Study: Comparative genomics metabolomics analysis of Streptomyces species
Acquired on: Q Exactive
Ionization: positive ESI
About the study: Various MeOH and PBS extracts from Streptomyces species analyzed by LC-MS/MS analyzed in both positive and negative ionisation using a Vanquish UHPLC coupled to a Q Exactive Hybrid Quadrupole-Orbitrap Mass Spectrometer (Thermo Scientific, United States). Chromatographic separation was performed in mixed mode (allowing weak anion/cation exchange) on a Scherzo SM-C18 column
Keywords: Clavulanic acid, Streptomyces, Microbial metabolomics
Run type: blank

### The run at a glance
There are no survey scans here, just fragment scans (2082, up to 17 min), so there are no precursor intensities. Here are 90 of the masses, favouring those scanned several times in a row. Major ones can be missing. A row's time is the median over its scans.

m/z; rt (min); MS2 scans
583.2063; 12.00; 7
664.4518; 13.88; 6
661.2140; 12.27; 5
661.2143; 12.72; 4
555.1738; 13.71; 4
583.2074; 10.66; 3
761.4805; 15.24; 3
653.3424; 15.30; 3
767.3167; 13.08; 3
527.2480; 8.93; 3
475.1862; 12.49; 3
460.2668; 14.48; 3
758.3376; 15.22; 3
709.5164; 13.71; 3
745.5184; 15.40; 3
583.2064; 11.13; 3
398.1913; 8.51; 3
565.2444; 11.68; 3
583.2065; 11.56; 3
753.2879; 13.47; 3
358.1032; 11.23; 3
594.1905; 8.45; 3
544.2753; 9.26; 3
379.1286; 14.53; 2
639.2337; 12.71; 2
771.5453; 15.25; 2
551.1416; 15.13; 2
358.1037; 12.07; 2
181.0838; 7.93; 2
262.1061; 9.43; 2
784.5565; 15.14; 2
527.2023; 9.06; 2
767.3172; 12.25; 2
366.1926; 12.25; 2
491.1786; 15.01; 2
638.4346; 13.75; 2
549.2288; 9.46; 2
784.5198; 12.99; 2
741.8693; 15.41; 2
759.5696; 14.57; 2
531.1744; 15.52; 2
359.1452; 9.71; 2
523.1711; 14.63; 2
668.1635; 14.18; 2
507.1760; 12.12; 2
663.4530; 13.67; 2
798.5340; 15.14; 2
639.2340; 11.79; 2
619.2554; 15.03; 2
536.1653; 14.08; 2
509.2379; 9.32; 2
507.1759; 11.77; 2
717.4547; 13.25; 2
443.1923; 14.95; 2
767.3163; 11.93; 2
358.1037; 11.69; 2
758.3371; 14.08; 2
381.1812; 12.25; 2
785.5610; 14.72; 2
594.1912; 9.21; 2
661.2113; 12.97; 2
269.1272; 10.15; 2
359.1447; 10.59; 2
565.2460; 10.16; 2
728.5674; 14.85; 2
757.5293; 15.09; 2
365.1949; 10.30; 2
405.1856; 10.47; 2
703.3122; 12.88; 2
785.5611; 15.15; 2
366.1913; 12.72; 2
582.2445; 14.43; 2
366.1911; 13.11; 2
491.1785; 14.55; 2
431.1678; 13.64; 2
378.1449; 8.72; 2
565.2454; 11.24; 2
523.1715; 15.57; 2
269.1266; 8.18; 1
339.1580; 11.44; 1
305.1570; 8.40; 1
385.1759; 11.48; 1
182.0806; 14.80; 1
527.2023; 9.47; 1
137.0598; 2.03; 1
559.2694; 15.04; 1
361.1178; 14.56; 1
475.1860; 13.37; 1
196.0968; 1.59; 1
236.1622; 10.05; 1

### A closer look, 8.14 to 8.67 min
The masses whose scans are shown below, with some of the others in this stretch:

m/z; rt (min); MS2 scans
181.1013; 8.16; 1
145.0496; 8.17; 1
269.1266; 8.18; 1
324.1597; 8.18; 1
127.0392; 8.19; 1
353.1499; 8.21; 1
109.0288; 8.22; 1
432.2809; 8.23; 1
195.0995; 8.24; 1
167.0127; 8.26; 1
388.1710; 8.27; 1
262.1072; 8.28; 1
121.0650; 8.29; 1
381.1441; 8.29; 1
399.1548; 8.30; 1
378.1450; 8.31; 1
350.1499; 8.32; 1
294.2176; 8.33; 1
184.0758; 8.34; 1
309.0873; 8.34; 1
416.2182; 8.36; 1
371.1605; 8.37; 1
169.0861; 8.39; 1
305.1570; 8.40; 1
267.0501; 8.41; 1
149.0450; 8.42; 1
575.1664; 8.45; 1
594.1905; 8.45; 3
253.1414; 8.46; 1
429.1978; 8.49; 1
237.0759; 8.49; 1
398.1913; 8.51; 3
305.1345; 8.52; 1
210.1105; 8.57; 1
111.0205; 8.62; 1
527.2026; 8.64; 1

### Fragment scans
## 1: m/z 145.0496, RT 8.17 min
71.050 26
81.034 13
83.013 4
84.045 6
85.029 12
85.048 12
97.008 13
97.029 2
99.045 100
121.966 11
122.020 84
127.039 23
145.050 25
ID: The ion is C6H9O4+. Estimated probability 1.00.
Fragment ions:
- 145.050: precursor
- 127.039: C6H7O3+ loss of H2O
- 99.045: C5H7O2+ loss of CH2O2
- 85.029: C4H5O2+ loss of C2H4O2
- 83.013: C4H3O2+ loss of C2H6O2
- 81.034: C5H5O+ loss of CH2O2 + H2O
- 71.050: C4H7O+ loss of C2H2O3

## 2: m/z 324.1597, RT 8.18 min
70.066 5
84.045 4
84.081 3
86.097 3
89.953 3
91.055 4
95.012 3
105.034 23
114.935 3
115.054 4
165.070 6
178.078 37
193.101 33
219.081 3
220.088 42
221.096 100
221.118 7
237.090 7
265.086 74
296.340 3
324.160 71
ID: The ion is C20H22NO3+. Estimated probability 1.00.
Fragment ions:
- 324.160: precursor
- 265.086: C17H13O3+ loss of C3H9N
- 221.118: C13H17O3+
- 221.096: C16H13O+
- 220.088: C16H12O+•
- 193.101: C15H13+
- 178.078: C14H10+•
- 165.070: C13H9+
- 115.054: C9H7+
- 105.034: C7H5O+
- 70.066: C4H8N+

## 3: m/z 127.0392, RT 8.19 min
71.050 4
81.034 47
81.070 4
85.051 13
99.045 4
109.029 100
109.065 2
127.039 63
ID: The ion is C6H7O3+. May be an in-source fragment. Estimated probability 1.00.
Fragment ions:
- 127.039: precursor
- 109.029: C6H5O2+ loss of H2O
- 99.045: C5H7O2+ loss of CO
- 81.034: C5H5O+ loss of CH2O2
- 71.050: C4H7O+ loss of C2O2

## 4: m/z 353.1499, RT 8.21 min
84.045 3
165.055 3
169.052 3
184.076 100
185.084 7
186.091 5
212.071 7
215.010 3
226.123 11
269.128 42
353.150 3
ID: Best formula C20H20N2O4 as [M+H]+; not identified further.
Fragment ions:
- 353.150: precursor
- 269.128: C16H17N2O2+ loss of C4H4O2
- 226.123: C15H16NO+
- 212.071: C13H10NO2+
- 186.091: C12H12NO+
- 184.076: C12H10NO+

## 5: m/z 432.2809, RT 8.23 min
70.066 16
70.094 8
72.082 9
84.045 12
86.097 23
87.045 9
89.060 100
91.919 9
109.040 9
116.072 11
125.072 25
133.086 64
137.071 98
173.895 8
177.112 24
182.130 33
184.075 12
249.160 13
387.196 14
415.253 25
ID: The ion is C18H42NO10+. Estimated probability 0.98. Class: Organooxygen compounds.
Fragment ions:
- 177.112: C8H17O4+
- 133.086: C6H13O3+
- 89.060: C4H9O2+
- 87.045: C4H7O2+

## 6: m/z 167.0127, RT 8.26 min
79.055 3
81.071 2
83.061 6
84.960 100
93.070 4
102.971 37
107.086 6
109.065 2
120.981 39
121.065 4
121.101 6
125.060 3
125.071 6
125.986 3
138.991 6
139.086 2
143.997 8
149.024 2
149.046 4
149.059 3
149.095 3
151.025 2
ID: Reads as inorganic or metal-containing ion. Estimated probability 0.80.

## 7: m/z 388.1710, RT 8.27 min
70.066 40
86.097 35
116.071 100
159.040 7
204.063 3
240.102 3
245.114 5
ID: Likely formula C16H25N3O8 ([M+H]+, ion C16H26N3O8+). Estimated probability 0.99. Class: Carboxylic acids and derivatives.
Fragment ions:
- 245.114: C10H17N2O5+
- 159.040: C5H7N2O4+
- 116.071: C5H10NO2+
- 86.097: C5H12N+
- 70.066: C4H8N+

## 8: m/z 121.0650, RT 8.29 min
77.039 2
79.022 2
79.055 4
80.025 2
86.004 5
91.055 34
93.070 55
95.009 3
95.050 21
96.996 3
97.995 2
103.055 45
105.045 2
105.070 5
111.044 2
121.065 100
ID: The ion is C8H9O+. Estimated probability 1.00. Class: Benzene and substituted derivatives.
Fragment ions:
- 121.065: precursor
- 103.055: C8H7+ loss of H2O
- 95.050: C6H7O+ loss of C2H2
- 93.070: C7H9+ loss of CO
- 91.055: C7H7+ loss of CH2O
- 79.055: C6H7+ loss of C2H2O

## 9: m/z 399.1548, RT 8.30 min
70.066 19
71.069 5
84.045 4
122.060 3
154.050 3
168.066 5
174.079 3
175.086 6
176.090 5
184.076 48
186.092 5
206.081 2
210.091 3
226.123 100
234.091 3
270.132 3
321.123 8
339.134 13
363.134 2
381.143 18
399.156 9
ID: Losses from the precursor: C2H4O2 to 339.134. Small ions: 168.066 C8H10NO3+, 70.066 C4H8N+. Formula: undetermined. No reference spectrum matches.

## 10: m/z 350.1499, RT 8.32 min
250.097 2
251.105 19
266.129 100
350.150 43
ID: Likely formula C20H19N3O3 ([M+H]+, ion C20H20N3O3+). Estimated probability 0.73. Class: Quinolines and derivatives.
Fragment ions:
- 350.150: precursor
- 266.129: C16H16N3O+ loss of C4H4O2
- 251.105: C15H13N3O+•

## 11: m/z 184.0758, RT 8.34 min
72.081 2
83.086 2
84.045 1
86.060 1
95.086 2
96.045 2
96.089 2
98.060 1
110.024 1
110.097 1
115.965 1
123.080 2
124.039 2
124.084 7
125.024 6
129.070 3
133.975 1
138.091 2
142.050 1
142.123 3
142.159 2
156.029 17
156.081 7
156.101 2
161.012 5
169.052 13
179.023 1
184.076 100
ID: Best ion formula, uncertain: C12H10NO+. This ion alone may not settle the call.

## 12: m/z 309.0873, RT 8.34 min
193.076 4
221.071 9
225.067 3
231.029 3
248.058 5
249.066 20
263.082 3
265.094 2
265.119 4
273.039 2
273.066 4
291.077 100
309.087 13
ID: Likely formula C17H12N2O4 ([M+H]+, ion C17H13N2O4+). Estimated probability 0.91.
Fragment ions:
- 309.087: precursor
- 291.077: C17H11N2O3+ loss of H2O
- 273.066: C17H9N2O2+ loss of 2 H2O
- 249.066: C15H9N2O2+ loss of C2H4O2
- 221.071: C14H9N2O+ loss of C3H4O3
Candidates for C17H12N2O4 [M+H]+, with the chance of each:
- 0.43 Flazin, O=C(O)c1cc2c([nH]c3ccccc32)c(-c2ccc(CO)o2)n1
- 0.08 Chaetominedione, O=c1[nH]c(=O)c(-c2ccc(CO)o2)c2[nH]c3ccccc3cc1-2
- 0.04 O=C(O)CN1C(=O)c2ccccc2N2C(=O)c3ccccc3C12
- 0.45 not listed

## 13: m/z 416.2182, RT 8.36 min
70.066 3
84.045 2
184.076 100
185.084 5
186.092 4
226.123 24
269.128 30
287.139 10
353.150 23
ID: Tentative formulas, best first: C22H30N3O5+ 0.77. The first would be C22H29N3O5 as [M+H]+. Assuming C22H30N3O5+: fragment formulas: 353.150 C20H21N2O4+, 287.139 C16H19N2O3+, 269.128 C16H17N2O2+, 226.123 C15H16NO+, 186.092 C12H12NO+, 184.076 C12H10NO+. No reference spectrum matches.

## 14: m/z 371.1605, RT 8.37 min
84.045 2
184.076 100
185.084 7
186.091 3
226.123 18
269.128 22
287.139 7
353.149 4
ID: Tentative formulas, best first: C20H23N2O5+ 0.83. The first would be C20H22N2O5 as [M+H]+. Assuming C20H23N2O5+: assigned product ions: 269.128 C16H17N2O2+, 226.123 C15H16NO+, 184.076 C12H10NO+. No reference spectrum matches.

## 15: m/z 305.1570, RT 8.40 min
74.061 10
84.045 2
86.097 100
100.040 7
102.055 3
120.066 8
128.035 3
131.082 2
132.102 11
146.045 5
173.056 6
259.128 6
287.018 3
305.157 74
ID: Small ions: 132.102 C6H14NO2+, 120.066 C4H10NO3+, 100.040 C4H6NO2+, 86.097 C5H12N+, 74.061 C3H8NO+. Formula: undetermined. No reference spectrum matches.

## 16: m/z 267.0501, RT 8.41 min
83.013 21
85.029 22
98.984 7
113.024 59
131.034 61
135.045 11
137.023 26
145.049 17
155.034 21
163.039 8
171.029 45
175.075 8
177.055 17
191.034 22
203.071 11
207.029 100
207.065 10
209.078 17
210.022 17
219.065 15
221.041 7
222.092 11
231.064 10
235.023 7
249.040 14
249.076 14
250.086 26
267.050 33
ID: Best ion formula, uncertain: C12H11O7+. Estimated probability 0.79.
Fragment ions:
- 267.050: precursor
- 249.040: C12H9O6+ loss of H2O
- 207.029: C10H7O5+ loss of C2H4O2
- 191.034: C10H7O4+ loss of C2H4O3
- 177.055: C10H9O3+ loss of C2H2O4
- 171.029: C7H7O5+ loss of C5H4O2
- 163.039: C9H7O3+
- 155.034: C7H7O4+
- 137.023: C7H5O3+
- 135.045: C8H7O2+
- 131.034: C5H7O4+
- 113.024: C5H5O3+
- 85.029: C4H5O2+
- 83.013: C4H3O2+

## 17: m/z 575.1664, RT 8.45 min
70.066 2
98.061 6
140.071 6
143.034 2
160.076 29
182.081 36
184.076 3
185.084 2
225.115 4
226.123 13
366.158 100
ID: Small ions: 140.071 C7H10NO2+, 98.061 C5H8NO+. Tentative formulas, best first: C30H27N2O10+ 0.28. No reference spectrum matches.

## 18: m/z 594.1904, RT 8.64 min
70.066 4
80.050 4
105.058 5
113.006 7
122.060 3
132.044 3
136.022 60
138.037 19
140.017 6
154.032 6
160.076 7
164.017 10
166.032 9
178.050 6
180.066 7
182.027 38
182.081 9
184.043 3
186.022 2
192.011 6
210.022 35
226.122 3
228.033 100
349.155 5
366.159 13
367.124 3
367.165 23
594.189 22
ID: Tentative formulas, best first: C30H32N3O8S+ 0.15. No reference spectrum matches.

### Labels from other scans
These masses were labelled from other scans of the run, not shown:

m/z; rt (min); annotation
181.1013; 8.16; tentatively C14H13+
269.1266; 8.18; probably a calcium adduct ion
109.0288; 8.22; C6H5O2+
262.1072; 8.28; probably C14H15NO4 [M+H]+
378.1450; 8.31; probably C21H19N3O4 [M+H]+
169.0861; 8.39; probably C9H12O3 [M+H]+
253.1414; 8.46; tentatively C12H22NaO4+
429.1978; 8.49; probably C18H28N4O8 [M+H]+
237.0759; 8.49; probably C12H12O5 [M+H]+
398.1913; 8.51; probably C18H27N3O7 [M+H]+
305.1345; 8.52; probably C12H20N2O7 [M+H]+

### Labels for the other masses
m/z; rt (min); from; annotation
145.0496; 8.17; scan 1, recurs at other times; C6H9O4+ (perhaps background, or a peak's tail)
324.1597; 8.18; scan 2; C20H22NO3+
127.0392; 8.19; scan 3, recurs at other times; C6H7O3+ (perhaps background, or a peak's tail)
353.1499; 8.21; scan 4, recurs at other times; probably C20H20N2O4 [M+H]+ (perhaps background, or a peak's tail)
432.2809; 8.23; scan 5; C18H42NO10+
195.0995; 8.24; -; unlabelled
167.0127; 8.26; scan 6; probably an inorganic or metal-containing ion
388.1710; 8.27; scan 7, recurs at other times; probably C16H25N3O8 [M+H]+ (perhaps background, or a peak's tail)
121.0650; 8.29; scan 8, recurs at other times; C8H9O+ (perhaps background, or a peak's tail)
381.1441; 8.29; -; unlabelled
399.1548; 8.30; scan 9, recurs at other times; unlabelled (perhaps background, or a peak's tail)
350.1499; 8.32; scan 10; probably C20H19N3O3 [M+H]+
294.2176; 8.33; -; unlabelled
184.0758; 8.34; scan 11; tentatively C12H10NO+
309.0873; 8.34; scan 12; probably C17H12N2O4 [M+H]+
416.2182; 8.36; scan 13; unlabelled
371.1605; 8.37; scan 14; unlabelled
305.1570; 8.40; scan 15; unlabelled
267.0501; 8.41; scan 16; tentatively C12H11O7+
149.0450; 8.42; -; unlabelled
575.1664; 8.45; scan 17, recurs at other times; unlabelled (perhaps background, or a peak's tail)
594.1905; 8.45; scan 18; unlabelled
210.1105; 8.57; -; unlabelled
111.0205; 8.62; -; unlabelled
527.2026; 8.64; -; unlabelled